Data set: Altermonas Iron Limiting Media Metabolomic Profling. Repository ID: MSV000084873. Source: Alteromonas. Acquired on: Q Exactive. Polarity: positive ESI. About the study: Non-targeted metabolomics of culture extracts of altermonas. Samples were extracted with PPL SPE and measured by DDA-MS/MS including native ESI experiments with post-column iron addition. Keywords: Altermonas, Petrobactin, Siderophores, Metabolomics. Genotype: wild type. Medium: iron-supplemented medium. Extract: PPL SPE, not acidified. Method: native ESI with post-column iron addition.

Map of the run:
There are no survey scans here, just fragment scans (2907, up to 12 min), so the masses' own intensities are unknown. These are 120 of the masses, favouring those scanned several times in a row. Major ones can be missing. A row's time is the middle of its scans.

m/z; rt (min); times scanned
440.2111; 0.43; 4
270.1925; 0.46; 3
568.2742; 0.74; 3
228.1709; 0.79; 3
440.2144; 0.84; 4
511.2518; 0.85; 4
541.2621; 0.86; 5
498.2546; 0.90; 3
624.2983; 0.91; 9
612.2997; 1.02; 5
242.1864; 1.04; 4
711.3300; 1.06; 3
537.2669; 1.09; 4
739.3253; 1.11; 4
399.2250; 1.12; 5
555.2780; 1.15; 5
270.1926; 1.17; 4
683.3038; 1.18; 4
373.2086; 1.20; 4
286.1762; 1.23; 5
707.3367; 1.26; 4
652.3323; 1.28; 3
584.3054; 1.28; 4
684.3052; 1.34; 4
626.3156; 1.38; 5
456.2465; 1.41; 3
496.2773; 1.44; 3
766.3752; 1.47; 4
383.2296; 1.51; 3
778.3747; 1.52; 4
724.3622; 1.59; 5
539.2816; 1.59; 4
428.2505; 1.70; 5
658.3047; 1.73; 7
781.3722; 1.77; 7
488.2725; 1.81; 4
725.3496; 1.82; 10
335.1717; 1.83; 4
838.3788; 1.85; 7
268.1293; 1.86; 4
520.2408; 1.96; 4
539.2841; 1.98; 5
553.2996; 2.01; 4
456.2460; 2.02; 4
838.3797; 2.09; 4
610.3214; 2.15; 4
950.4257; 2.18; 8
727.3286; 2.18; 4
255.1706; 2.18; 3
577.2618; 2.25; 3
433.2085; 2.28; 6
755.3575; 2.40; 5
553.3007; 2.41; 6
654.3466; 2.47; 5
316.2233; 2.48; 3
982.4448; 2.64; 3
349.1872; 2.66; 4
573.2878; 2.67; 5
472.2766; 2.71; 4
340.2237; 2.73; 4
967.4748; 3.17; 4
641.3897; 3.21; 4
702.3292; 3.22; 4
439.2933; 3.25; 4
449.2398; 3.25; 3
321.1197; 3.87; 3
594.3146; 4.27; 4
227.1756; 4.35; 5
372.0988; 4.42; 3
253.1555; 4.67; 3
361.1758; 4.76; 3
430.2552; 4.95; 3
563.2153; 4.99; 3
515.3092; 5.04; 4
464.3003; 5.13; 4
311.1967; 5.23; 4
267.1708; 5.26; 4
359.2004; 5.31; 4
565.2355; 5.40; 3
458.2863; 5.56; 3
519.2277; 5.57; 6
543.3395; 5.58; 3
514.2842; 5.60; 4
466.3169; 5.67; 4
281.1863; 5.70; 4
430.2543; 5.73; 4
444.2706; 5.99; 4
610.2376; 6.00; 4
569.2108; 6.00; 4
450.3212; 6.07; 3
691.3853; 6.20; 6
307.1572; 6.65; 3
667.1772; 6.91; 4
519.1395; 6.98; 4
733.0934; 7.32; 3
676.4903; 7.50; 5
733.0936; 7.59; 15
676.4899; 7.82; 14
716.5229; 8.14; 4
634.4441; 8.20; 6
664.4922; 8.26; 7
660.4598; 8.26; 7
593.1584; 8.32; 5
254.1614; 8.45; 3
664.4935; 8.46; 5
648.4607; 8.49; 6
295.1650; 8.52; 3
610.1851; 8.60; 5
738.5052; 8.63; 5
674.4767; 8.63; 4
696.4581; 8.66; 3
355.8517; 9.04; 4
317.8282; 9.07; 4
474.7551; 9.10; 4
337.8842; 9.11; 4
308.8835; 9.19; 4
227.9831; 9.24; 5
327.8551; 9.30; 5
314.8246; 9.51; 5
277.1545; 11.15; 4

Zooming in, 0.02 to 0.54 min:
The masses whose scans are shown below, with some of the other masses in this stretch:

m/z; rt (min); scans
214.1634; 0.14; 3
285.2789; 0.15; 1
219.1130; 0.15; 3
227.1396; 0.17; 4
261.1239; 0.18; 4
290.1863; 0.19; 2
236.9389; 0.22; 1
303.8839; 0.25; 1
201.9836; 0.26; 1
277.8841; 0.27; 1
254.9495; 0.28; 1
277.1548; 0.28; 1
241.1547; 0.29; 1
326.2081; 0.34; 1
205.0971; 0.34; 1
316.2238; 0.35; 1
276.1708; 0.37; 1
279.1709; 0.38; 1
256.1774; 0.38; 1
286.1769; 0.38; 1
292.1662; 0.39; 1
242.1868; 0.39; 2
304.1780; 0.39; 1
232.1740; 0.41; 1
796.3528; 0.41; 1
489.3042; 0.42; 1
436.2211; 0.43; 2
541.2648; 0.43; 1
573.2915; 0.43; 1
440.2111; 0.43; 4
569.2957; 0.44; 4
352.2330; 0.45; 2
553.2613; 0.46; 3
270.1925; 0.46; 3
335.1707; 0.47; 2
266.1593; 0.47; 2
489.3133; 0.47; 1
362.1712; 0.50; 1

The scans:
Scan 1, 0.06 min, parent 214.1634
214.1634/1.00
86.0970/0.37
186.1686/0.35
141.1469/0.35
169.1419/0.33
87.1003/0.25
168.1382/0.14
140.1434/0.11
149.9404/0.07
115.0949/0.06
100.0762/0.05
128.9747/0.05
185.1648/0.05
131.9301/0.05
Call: Losses from the precursor: CO to 186.1686, CH3NO to 169.1419. Small ions: 140.1434 C9H18N+, 86.0970 C5H12N+.

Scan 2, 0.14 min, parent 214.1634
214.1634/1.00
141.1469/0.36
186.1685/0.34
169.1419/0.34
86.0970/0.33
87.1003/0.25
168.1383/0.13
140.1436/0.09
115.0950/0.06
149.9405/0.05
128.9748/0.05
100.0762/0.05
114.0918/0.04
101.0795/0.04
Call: Losses from the precursor: CO to 186.1685, CH3NO to 169.1419. Small ions: 140.1436 C9H18N+, 86.0970 C5H12N+.

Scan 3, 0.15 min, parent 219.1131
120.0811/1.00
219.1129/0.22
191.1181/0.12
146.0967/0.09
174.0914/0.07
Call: Ion formula C12H15N2O2+; adduct and structure open. Likely class: Carboxylic acids and derivatives.
Annotated peaks:
  120.0811 = C8H10N+ (loss of C4H5NO2)
  146.0967 = C10H12N+ (loss of C2H3NO2)
  174.0914 = C11H12NO+ (loss of CH3NO)
  191.1181 = C11H15N2O+ (loss of CO)
  219.1129 = precursor
Ranked candidates for C12H14N2O2 [M+H]+:
  0.28 Cyclo(L-Phe-Ala), CC1NC(=O)C(Cc2ccccc2)NC1=O
  0.72 other

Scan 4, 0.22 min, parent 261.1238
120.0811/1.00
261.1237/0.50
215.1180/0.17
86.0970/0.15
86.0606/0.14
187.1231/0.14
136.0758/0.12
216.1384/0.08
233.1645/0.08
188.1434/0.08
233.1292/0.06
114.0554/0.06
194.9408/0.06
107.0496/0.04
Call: Ion C14H17N2O3+, likely [M+H]+ of C14H16N2O3; structure open. Likely class: Carboxylic acids and derivatives.
Annotated peaks:
  86.0606 = C4H8NO+ (loss of C10H9NO2)
  86.0970 = C5H12N+ (loss of C9H5NO3)
  107.0496 = C7H7O+ (loss of C7H10N2O2)
  114.0554 = C5H8NO2+ (loss of C9H9NO)
  120.0811 = C8H10N+ (loss of C6H7NO3)
  136.0758 = C8H10NO+ (loss of C6H7NO2)
  187.1231 = C12H15N2+ (loss of C2H2O3)
  215.1180 = C13H15N2O+ (loss of CH2O2)
  233.1292 = C13H17N2O2+ (loss of CO)
  261.1237 = precursor
Ranked candidates for C14H16N2O3 [M+H]+:
  0.26 cyclo(Phe-4-Hyp), O=C1C(Cc2ccccc2)N=C(O)C2CC(O)CN12
  0.10 cyclo(-L-Phe-D-6-Hyp), O=C1C(Cc2ccccc2)N=C(O)C2(O)CCCN12
  0.04 3S-hydroxylcyclo(S-Pro-S-Phe), O=C1NC(Cc2ccccc2)C(=O)N2C(O)CCC12
  0.60 other

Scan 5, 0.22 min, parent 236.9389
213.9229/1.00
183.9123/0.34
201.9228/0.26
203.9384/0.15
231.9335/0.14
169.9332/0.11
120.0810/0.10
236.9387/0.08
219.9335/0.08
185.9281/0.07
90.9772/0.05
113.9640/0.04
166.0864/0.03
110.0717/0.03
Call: Likely inorganic or metal-containing ion.

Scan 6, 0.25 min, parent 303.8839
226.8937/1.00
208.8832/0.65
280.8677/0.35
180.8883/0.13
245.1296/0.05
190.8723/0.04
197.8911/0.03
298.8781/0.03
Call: Likely inorganic or metal-containing ion.

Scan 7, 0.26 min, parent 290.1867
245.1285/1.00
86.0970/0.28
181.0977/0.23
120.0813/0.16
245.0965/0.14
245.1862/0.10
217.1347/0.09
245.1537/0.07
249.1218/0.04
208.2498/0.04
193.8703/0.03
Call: Losses from the precursor: C2H7N to 245.1285. Formula candidates: C16H24N3O2+ 0.81. If right, neutral C16H23N3O2, [M+H]+. If C16H24N3O2+: assigned ions: 245.1285 C14H17N2O2+, 217.1347 C13H17N2O+, 181.0977 C9H13N2O2+, 120.0813 C8H10N+, 86.0970 C5H12N+.

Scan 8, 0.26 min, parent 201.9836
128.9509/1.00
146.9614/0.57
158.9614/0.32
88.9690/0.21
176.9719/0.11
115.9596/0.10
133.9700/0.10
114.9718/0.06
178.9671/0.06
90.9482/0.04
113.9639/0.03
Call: Likely inorganic or metal-containing ion.

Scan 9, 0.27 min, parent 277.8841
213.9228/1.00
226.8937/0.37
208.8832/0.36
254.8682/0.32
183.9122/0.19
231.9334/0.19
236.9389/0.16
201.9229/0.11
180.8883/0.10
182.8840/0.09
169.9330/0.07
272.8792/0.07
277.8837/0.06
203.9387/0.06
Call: Likely inorganic or metal-containing ion.

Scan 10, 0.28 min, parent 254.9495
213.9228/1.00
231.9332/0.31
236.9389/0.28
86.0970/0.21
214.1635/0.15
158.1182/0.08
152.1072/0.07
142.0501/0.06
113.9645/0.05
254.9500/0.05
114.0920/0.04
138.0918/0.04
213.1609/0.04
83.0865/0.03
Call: Likely inorganic or metal-containing ion. A better scan would help confirm this.

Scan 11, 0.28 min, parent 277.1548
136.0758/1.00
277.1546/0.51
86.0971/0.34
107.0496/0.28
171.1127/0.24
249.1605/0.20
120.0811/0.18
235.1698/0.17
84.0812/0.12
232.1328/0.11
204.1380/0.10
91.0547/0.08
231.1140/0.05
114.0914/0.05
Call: Formula C15H20N2O3, ion [M+H]+. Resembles Cyclo(Tyr-Leu) (CC(C)CC1NC(=O)C(Cc2ccc(O)cc2)NC1=O) but not peak for peak; possibly an isomer. Compound class: Carboxylic acids and derivatives.
Annotated peaks:
  84.0812 = C5H10N+ (loss of C10H11NO3)
  86.0971 = C5H12N+ (loss of C10H9NO3)
  91.0547 = C7H7+ (loss of C8H14N2O3)
  107.0496 = C7H7O+ (loss of C8H14N2O2)
  114.0914 = C6H12NO+ (loss of C9H9NO2)
  136.0758 = C8H10NO+ (loss of C7H11NO2)
  171.1127 = C8H15N2O2+ (loss of C7H6O)
  204.1380 = C13H18NO+ (loss of C2H3NO2)
  232.1328 = C14H18NO2+ (loss of CH3NO)
  249.1605 = C14H21N2O2+ (loss of CO)
  277.1546 = precursor

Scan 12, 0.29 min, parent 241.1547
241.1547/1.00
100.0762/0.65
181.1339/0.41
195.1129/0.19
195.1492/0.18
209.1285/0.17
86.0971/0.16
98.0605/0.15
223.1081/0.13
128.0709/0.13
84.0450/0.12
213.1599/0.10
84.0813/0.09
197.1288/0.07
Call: Ion C12H21N2O3+, likely [M+H]+ of C12H20N2O3; structure open. Likely class: Carboxylic acids and derivatives.
Annotated peaks:
  84.0450 = C4H6NO+ (loss of C8H15NO2)
  84.0813 = C5H10N+ (loss of C7H11NO3)
  86.0971 = C5H12N+ (loss of C7H9NO3)
  98.0605 = C5H8NO+ (loss of C7H13NO2)
  100.0762 = C5H10NO+ (loss of C7H11NO2)
  128.0709 = C6H10NO2+ (loss of C6H11NO)
  181.1339 = C10H17N2O+ (loss of C2H4O2)
  195.1129 = C10H15N2O2+ (loss of C2H6O)
  195.1492 = C11H19N2O+ (loss of CH2O2)
  197.1288 = C10H17N2O2+ (loss of C2H4O)
  209.1285 = C11H17N2O2+ (loss of CH4O)
  213.1599 = C11H21N2O2+ (loss of CO)
  241.1547 = precursor
Ranked candidates for C12H20N2O3 [M+H]+:
  0.21 Gallaecimonamide B, COC12CCCN1C(=O)C(CC(C)C)NC2=O
  0.13 Methylcordysinin A, COC1CCC2C(=O)NC(CC(C)C)C(=O)N12
  0.66 other

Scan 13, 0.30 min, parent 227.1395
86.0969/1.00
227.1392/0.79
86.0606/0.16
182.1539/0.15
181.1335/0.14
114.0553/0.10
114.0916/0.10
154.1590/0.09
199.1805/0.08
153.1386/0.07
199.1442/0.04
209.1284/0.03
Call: Ion C11H19N2O3+, likely [M+H]+ of C11H18N2O3; structure open.
Annotated peaks:
  86.0606 = C4H8NO+ (loss of C7H11NO2)
  86.0969 = C5H12N+ (loss of C6H7NO3)
  114.0553 = C5H8NO2+ (loss of C6H11NO)
  114.0916 = C6H12NO+ (loss of C5H7NO2)
  153.1386 = C9H17N2+ (loss of C2H2O3)
  181.1335 = C10H17N2O+ (loss of CH2O2)
  199.1442 = C10H19N2O2+ (loss of CO)
  227.1392 = precursor
Ranked candidates for C11H18N2O3 [M+H]+:
  0.15 cyclo(L-Leu-L-4-Hyp), CC(C)CC1NC(=O)C2CC(O)CN2C1=O
  0.11 CC(C)CC1NC(=O)C2C(O)CCN2C1=O
  0.06 CCC(C)C1NC(=O)C2CC(O)CN2C1=O
  0.04 CCC(C)C1NC(=O)C2C(O)CCN2C1=O
  0.03 CC(C)CC1N=C(O)C2CCC(O)N2C1=O
  0.61 other

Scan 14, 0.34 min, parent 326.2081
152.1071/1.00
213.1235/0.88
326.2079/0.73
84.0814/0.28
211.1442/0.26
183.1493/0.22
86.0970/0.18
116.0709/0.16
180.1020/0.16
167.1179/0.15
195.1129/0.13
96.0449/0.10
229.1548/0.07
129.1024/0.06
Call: Ion formula C16H28N3O4+; adduct and structure open.
Annotated peaks:
  84.0814 = C5H10N+
  86.0970 = C5H12N+
  96.0449 = C5H6NO+
  116.0709 = C5H10NO2+
  129.1024 = C6H13N2O+ (loss of C10H15NO3)
  152.1071 = C9H14NO+ (loss of C7H14N2O3)
  167.1179 = C9H15N2O+ (loss of C7H13NO3)
  180.1020 = C10H14NO2+ (loss of C6H14N2O2)
  183.1493 = C10H19N2O+ (loss of C6H9NO3)
  195.1129 = C10H15N2O2+ (loss of C6H13NO2)
  211.1442 = C11H19N2O2+ (loss of C5H9NO2)
  213.1235 = C10H17N2O3+ (loss of C6H11NO)
  229.1548 = C11H21N2O3+ (loss of C5H7NO)
  326.2079 = precursor
Ranked candidates for C16H27N3O4 [M+H]+:
  0.15 Leu-Pro-Pro, CC(C)CC(N)C(=O)N1CCCC1C(=O)N1CCCC1C(=O)O
  0.06 Ile-Pro-Pro, CCC(C)C(N)C(=O)N1CCCC1C(=O)N1CCCC1C(=O)O
  0.04 Pro-Ile-Pro, CCC(C)C(NC(=O)C1CCCN1)C(=O)N1CCCC1C(=O)O
  0.75 other

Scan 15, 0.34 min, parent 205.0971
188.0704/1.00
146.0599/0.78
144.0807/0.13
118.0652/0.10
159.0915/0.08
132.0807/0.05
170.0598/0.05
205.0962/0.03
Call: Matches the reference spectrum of Tryptophan. Formula C11H12N2O2, ion [M+H]+, structure NC(Cc1c[nH]c2ccccc12)C(=O)O. Could also be O=C(O)CNCc1c[nH]c2ccccc12. Compound class: Organoheterocyclic compounds > Indoles and derivatives.
Annotated peaks:
  118.0652 = C8H8N+ (loss of C3H5NO2)
  132.0807 = C9H10N+ (loss of C2H3NO2)
  144.0807 = C10H10N+ (loss of CH3NO2)
  146.0599 = C9H8NO+ (loss of C2H5NO)
  159.0915 = C10H11N2+ (loss of CH2O2)
  170.0598 = C11H8NO+ (loss of H2O + NH3)
  188.0704 = C11H10NO2+ (loss of NH3)
  205.0962 = precursor

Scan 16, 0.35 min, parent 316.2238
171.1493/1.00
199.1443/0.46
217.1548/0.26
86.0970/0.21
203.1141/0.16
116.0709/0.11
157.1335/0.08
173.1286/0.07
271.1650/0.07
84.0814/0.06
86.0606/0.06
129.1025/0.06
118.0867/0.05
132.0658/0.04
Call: [M+H]+ of C15H29N3O4; a weak lead is CC(C)C(N)C(=O)NC(C(=O)NC(C(=O)O)C(C)C)C(C)C or something close to it.
Annotated peaks:
  84.0814 = C5H10N+
  86.0606 = C4H8NO+
  86.0970 = C5H12N+
  116.0709 = C5H10NO2+
  118.0867 = C5H12NO2+ (loss of C10H18N2O2)
  129.1025 = C6H13N2O+ (loss of C9H17NO3)
  132.0658 = C5H10NO3+ (loss of C10H20N2O)
  157.1335 = C8H17N2O+ (loss of C7H13NO3)
  171.1493 = C9H19N2O+ (loss of C6H11NO3)
  173.1286 = C8H17N2O2+ (loss of C7H13NO2)
  199.1443 = C10H19N2O2+ (loss of C5H11NO2)
  217.1548 = C10H21N2O3+ (loss of C5H9NO)
  271.1650 = C13H23N2O4+ (loss of C2H7N)
Ranked candidates for C15H29N3O4 [M+H]+:
  0.39 CC(C)C(N)C(=O)NC(C(=O)NC(C(=O)O)C(C)C)C(C)C
  0.61 other

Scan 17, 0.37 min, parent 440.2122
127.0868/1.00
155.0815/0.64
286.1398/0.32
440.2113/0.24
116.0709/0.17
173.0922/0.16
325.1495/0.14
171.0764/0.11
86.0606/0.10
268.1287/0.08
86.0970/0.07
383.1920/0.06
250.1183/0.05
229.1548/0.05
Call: [M+H]+ of C19H29N5O7; probably NCC(=O)N1CCCC1C(=O)N1CC(O)CC1C(=O)NCC(=O)N1CCCC1C(=O)O or a near isomer.
Annotated peaks:
  86.0606 = C4H8NO+
  86.0970 = C5H12N+
  116.0709 = C5H10NO2+
  127.0868 = C6H11N2O+
  155.0815 = C7H11N2O2+
  171.0764 = C7H11N2O3+
  173.0922 = C7H13N2O3+
  229.1548 = C11H21N2O3+
  250.1183 = C12H16N3O3+ (loss of C7H14N2O4)
  268.1287 = C12H18N3O4+ (loss of C7H12N2O3)
  286.1398 = C12H20N3O5+ (loss of C7H10N2O2)
  325.1495 = C14H21N4O5+ (loss of C5H9NO2)
  383.1920 = C17H27N4O6+ (loss of C2H3NO)
  440.2113 = precursor

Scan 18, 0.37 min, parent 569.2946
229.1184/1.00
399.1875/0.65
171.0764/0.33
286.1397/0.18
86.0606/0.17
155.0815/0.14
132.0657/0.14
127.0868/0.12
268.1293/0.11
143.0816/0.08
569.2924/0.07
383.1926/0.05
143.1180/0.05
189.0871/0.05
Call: Ion C25H41N6O9+, likely [M+H]+ of C25H40N6O9; structure open.
Annotated peaks:
  86.0606 = C4H8NO+
  127.0868 = C6H11N2O+
  132.0657 = C5H10NO3+
  143.0816 = C6H11N2O2+
  143.1180 = C7H15N2O+
  155.0815 = C7H11N2O2+
  171.0764 = C7H11N2O3+
  189.0871 = C7H13N2O4+
  229.1184 = C10H17N2O4+
  268.1293 = C12H18N3O4+
  286.1397 = C12H20N3O5+
  383.1926 = C17H27N4O6+ (loss of C8H14N2O3)
  399.1875 = C17H27N4O7+ (loss of C8H14N2O2)
  569.2924 = precursor
Ranked candidates for C25H40N6O9 [M+H]+:
  0.08 CC(C)CC(NC(=O)CN)C(=O)N1CC(O)CC1C(=O)NCC(=O)N1CCCC1C(=O)N1CC(O)CC1C(=O)O (in silico)
  0.03 CCC(C)C(NC(=O)CN)C(=O)N1CC(O)CC1C(=O)NCC(=O)N1CCCC1C(=O)N1CC(O)CC1C(=O)O (in silico)
  0.89 other

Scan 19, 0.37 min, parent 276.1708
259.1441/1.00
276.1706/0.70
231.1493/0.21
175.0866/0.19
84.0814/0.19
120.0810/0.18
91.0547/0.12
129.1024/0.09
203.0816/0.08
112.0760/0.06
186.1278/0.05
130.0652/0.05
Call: Ion formula C15H22N3O2+; adduct and structure open.
Annotated peaks:
  84.0814 = C5H10N+ (loss of C10H12N2O2)
  91.0547 = C7H7+ (loss of C8H15N3O2)
  112.0760 = C6H10NO+ (loss of C9H12N2O)
  120.0810 = C8H10N+ (loss of C7H12N2O2)
  129.1024 = C6H13N2O+ (loss of C9H9NO)
  130.0652 = C9H8N+ (loss of C6H14N2O2)
  175.0866 = C10H11N2O+ (loss of C5H11NO)
  186.1278 = C13H16N+ (loss of C2H6N2O2)
  203.0816 = C11H11N2O2+ (loss of C4H11N)
  231.1493 = C14H19N2O+ (loss of CH3NO)
  259.1441 = C15H19N2O2+ (loss of NH3)
  276.1706 = precursor
Ranked candidates for C15H21N3O2 [M+H]+:
  0.41 3-(4-aminobutyl)-6-benzylpiperazine-2,5-dione, NCCCCC1NC(=O)C(Cc2ccccc2)NC1=O
  0.59 other

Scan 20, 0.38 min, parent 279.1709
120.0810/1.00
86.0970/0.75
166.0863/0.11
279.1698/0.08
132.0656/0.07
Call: [M+H]+ of C15H22N2O3; a weak lead is H-Phe-Leu-OH, CC(C)CC(NC(=O)C(N)Cc1ccccc1)C(=O)O or something close to it. Likely class: Carboxylic acids and derivatives.
Annotated peaks:
  86.0970 = C5H12N+ (loss of C10H11NO3)
  120.0810 = C8H10N+ (loss of C7H13NO3)
  132.0656 = C5H10NO3+ (loss of C10H13N)
  166.0863 = C9H12NO2+ (loss of C6H11NO)
  279.1698 = precursor

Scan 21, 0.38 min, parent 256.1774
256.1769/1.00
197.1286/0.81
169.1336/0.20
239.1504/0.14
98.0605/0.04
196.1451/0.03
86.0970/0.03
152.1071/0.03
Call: Ion C11H22N5O2+, likely [M+H]+ of C11H21N5O2; structure open. Likely class: Carboxylic acids and derivatives.
Annotated peaks:
  98.0605 = C5H8NO+ (loss of C6H14N4O)
  169.1336 = C9H17N2O+ (loss of C2H5N3O)
  197.1286 = C10H17N2O2+ (loss of CH5N3)
  239.1504 = C11H19N4O2+ (loss of NH3)
  256.1769 = precursor
Ranked candidates for C11H21N5O2 [M+H]+:
  0.18 CC(C)C1NC(=O)C(CCCNC(=N)N)NC1=O (in silico)
  0.82 other

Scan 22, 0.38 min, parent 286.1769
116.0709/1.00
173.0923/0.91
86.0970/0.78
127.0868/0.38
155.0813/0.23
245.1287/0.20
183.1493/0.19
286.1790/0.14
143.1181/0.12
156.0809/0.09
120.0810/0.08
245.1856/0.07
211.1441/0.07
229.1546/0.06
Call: Ion C13H24N3O4+, likely [M+H]+ of C13H23N3O4; structure open.
Annotated peaks:
  86.0970 = C5H12N+
  116.0709 = C5H10NO2+ (loss of C8H14N2O2)
  120.0810 = C8H10N+ (loss of C5H14N2O4)
  127.0868 = C6H11N2O+ (loss of C7H13NO3)
  143.1181 = C7H15N2O+ (loss of C6H9NO3)
  155.0813 = C7H11N2O2+ (loss of C6H13NO2)
  156.0809 = C11H10N+
  173.0923 = C7H13N2O3+ (loss of C6H11NO)
  183.1493 = C10H19N2O+ (loss of C3H5NO3)
  211.1441 = C11H19N2O2+ (loss of C2H5NO2)
  229.1546 = C11H21N2O3+ (loss of C2H3NO)
  286.1790 = precursor
Ranked candidates for C13H23N3O4 [M+H]+:
  0.21 CC(C)CC(N)C(=O)NCC(=O)N1CCCC1C(=O)O
  0.12 Gly-Leu-Pro, CC(C)CC(NC(=O)CN)C(=O)N1CCCC1C(=O)O
  0.05 Ile-Gly-Pro, CCC(C)C(N)C(=O)NCC(=O)N1CCCC1C(=O)O
  0.62 other

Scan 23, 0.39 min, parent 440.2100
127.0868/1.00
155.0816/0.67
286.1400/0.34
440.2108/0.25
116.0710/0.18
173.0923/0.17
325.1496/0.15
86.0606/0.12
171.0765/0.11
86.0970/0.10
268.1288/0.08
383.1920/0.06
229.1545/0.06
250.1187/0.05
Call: Small ions: 173.0923 C7H13N2O3+, 171.0765 C7H11N2O3+, 155.0816 C7H11N2O2+, 127.0868 C6H11N2O+, 116.0710 C5H10NO2+, 86.0970 C5H12N+, 86.0606 C4H8NO+.

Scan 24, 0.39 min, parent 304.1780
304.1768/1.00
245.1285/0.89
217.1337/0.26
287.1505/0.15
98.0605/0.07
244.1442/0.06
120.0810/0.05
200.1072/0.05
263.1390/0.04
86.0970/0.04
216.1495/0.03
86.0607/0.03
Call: [M+H]+ of C15H21N5O2; a weak lead is N=C(N)NCCCC1NC(=O)C(Cc2ccccc2)NC1=O or something close to it. Likely class: Carboxylic acids and derivatives.
Annotated peaks:
  98.0605 = C5H8NO+
  120.0810 = C8H10N+ (loss of C7H12N4O2)
  200.1072 = C13H14NO+ (loss of C2H8N4O)
  217.1337 = C13H17N2O+ (loss of C2H5N3O)
  244.1442 = C14H18N3O+ (loss of CH4N2O)
  245.1285 = C14H17N2O2+ (loss of CH5N3)
  287.1505 = C15H19N4O2+ (loss of NH3)
  304.1768 = precursor
Ranked candidates for C15H21N5O2 [M+H]+:
  0.44 N=C(N)NCCCC1NC(=O)C(Cc2ccccc2)NC1=O
  0.56 other

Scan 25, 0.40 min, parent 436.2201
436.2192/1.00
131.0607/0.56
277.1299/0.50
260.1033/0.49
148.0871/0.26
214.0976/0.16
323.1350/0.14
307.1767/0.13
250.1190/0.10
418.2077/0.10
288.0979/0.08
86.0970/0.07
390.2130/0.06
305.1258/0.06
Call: Ion C20H30N5O6+, likely [M+H]+ of C20H29N5O6; structure open. Likely class: Carboxylic acids and derivatives.
Annotated peaks:
  86.0970 = C5H12N+
  131.0607 = C8H7N2+
  148.0871 = C8H10N3+
  214.0976 = C12H12N3O+
  250.1190 = C12H16N3O3+ (loss of C8H14N2O3)
  260.1033 = C13H14N3O3+ (loss of C7H16N2O3)
  277.1299 = C13H17N4O3+ (loss of C7H13NO3)
  288.0979 = C14H14N3O4+ (loss of C6H16N2O2)
  305.1258 = C14H17N4O4+ (loss of C6H13NO2)
  307.1767 = C15H23N4O3+ (loss of C5H7NO3)
  323.1350 = C14H19N4O5+ (loss of C6H11NO)
  390.2130 = C19H28N5O4+ (loss of CH2O2)
  418.2077 = C20H28N5O5+ (loss of H2O)
  436.2192 = precursor

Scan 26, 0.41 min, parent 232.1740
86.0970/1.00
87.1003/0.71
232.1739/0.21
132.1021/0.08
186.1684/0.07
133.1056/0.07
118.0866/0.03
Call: [M+H]+ of C11H22N2O3; a weak lead is H-Ile-Val-OH, CCC(C)C(N)C(=O)NC(C(=O)O)C(C)C or something close to it. What was isolated is the M+1 isotope of that ion.

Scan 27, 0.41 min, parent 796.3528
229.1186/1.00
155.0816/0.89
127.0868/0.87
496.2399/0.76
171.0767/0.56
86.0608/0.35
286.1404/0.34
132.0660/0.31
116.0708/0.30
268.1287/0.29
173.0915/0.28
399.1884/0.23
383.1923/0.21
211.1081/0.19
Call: Small ions: 173.0915 C7H13N2O3+, 171.0767 C7H11N2O3+, 155.0816 C7H11N2O2+, 132.0660 C5H10NO3+, 127.0868 C6H11N2O+, 116.0708 C5H10NO2+, 86.0608 C4H8NO+.

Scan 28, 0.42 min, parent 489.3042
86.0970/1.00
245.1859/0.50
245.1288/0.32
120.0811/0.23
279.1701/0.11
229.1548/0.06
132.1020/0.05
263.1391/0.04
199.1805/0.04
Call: Small ions: 132.1020 C6H14NO2+, 120.0811 C8H10N+, 86.0970 C5H12N+.

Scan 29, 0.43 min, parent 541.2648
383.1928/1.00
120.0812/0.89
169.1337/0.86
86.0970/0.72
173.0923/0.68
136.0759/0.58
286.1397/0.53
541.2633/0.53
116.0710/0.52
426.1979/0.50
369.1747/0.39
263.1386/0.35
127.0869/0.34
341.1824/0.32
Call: Small ions: 173.0923 C7H13N2O3+, 169.1337 C9H17N2O+, 136.0759 C8H10NO+, 127.0869 C6H11N2O+, 120.0812 C8H10N+, 116.0710 C5H10NO2+, 86.0970 C5H12N+.

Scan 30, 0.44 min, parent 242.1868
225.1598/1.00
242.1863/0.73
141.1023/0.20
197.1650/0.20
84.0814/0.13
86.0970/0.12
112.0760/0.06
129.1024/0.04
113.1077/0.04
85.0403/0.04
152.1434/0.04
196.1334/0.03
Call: Ion C12H24N3O2+, likely [M+H]+ of C12H23N3O2; structure open.
Annotated peaks:
  84.0814 = C5H10N+ (loss of C7H14N2O2)
  85.0403 = C3H5N2O+ (loss of C9H19NO)
  86.0970 = C5H12N+ (loss of C7H12N2O2)
  112.0760 = C6H10NO+ (loss of C6H14N2O)
  113.1077 = C6H13N2+ (loss of C6H11NO2)
  129.1024 = C6H13N2O+ (loss of C6H11NO)
  141.1023 = C7H13N2O+ (loss of C5H11NO)
  197.1650 = C11H21N2O+ (loss of CH3NO)
  225.1598 = C12H21N2O2+ (loss of NH3)
  242.1863 = precursor
Ranked candidates for C12H23N3O2 [M+H]+:
  0.23 3-(4-aminobutyl)-6-(2-methylpropyl)piperazine-2,5-dione, CC(C)CC1NC(=O)C(CCCCN)NC1=O
  0.10 3-(4-aminobutyl)-6-[(2S)-butan-2-yl]piperazine-2,5-dione, CCC(C)C1NC(=O)C(CCCCN)NC1=O (in silico)
  0.67 other

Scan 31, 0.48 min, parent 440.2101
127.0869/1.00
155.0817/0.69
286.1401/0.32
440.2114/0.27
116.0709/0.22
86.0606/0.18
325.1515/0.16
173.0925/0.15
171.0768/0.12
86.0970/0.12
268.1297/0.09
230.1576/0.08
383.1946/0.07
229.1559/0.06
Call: Small ions: 171.0768 C7H11N2O3+, 155.0817 C7H11N2O2+, 127.0869 C6H11N2O+, 116.0709 C5H10NO2+, 86.0970 C5H12N+, 86.0606 C4H8NO+.

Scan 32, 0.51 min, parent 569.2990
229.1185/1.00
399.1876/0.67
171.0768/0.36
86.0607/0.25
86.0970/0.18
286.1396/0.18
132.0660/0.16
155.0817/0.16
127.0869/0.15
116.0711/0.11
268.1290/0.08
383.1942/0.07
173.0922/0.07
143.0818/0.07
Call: Small ions: 173.0922 C7H13N2O3+, 171.0768 C7H11N2O3+, 155.0817 C7H11N2O2+, 143.0818 C6H11N2O2+, 132.0660 C5H10NO3+, 127.0869 C6H11N2O+, 116.0711 C5H10NO2+, 86.0970 C5H12N+, 86.0607 C4H8NO+.

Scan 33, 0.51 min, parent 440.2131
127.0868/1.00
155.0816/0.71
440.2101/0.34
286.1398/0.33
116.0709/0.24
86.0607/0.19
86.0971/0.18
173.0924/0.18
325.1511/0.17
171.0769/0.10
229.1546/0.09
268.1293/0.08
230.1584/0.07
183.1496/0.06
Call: [M+H]+ of C19H29N5O7; a weak lead is NCC(=O)N1CCCC1C(=O)N1CC(O)CC1C(=O)NCC(=O)N1CCCC1C(=O)O or something close to it.
Annotated peaks:
  86.0607 = C4H8NO+
  86.0971 = C5H12N+
  116.0709 = C5H10NO2+
  127.0868 = C6H11N2O+
  155.0816 = C7H11N2O2+
  171.0769 = C7H11N2O3+
  173.0924 = C7H13N2O3+
  183.1496 = C10H19N2O+
  229.1546 = C11H21N2O3+
  268.1293 = C12H18N3O4+ (loss of C7H12N2O3)
  286.1398 = C12H20N3O5+ (loss of C7H10N2O2)
  325.1511 = C14H21N4O5+ (loss of C5H9NO2)
  440.2101 = precursor

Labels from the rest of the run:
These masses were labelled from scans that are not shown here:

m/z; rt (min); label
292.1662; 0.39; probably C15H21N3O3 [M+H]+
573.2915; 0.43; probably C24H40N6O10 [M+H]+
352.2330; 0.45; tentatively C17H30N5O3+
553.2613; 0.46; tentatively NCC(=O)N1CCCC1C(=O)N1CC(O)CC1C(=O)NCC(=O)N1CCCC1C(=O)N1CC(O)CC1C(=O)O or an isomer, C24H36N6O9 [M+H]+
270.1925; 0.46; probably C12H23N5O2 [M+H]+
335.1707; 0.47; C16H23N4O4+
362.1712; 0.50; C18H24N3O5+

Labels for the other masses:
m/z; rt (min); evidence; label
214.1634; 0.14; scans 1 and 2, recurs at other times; unknown (perhaps background, or a peak's tail)
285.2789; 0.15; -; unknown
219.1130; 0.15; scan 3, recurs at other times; C12H15N2O2+ (perhaps background, or a peak's tail)
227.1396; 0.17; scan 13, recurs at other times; probably C11H18N2O3 [M+H]+ (perhaps background, or a peak's tail)
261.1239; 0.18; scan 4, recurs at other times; probably C14H16N2O3 [M+H]+ (perhaps background, or a peak's tail)
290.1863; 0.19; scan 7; unknown
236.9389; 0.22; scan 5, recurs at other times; probably an inorganic or metal-containing ion (perhaps background, or a peak's tail)
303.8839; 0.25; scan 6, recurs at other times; probably an inorganic or metal-containing ion (perhaps background, or a peak's tail)
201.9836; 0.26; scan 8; probably an inorganic or metal-containing ion
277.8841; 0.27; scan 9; probably an inorganic or metal-containing ion
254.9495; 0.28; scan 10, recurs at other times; probably an inorganic or metal-containing ion (perhaps background, or a peak's tail)
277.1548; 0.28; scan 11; tentatively Cyclo(Tyr-Leu) or an isomer, C15H20N2O3 [M+H]+
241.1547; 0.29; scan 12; probably C12H20N2O3 [M+H]+
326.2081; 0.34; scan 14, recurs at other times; C16H28N3O4+ (perhaps background, or a peak's tail)
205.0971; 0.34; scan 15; putatively Tryptophan or an isomer, C11H12N2O2 [M+H]+
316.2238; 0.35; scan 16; tentatively CC(C)C(N)C(=O)NC(C(=O)NC(C(=O)O)C(C)C)C(C)C or an isomer, C15H29N3O4 [M+H]+
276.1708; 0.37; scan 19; C15H22N3O2+
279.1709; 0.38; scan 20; tentatively H-Phe-Leu-OH or an isomer, C15H22N2O3 [M+H]+
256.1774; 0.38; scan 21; probably C11H21N5O2 [M+H]+
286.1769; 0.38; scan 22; probably C13H23N3O4 [M+H]+
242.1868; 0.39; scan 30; probably C12H23N3O2 [M+H]+
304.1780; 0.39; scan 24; tentatively N=C(N)NCCCC1NC(=O)C(Cc2ccccc2)NC1=O or an isomer, C15H21N5O2 [M+H]+
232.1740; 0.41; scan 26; perhaps an isotope peak of C11H23N2O3+
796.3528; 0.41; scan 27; unknown
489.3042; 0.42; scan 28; unknown
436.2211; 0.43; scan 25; probably C20H29N5O6 [M+H]+
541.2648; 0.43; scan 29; unknown
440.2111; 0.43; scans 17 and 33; likely NCC(=O)N1CCCC1C(=O)N1CC(O)CC1C(=O)NCC(=O)N1CCCC1C(=O)O or an isomer, C19H29N5O7 [M+H]+
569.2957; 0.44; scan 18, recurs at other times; probably C25H40N6O9 [M+H]+ (perhaps background, or a peak's tail)
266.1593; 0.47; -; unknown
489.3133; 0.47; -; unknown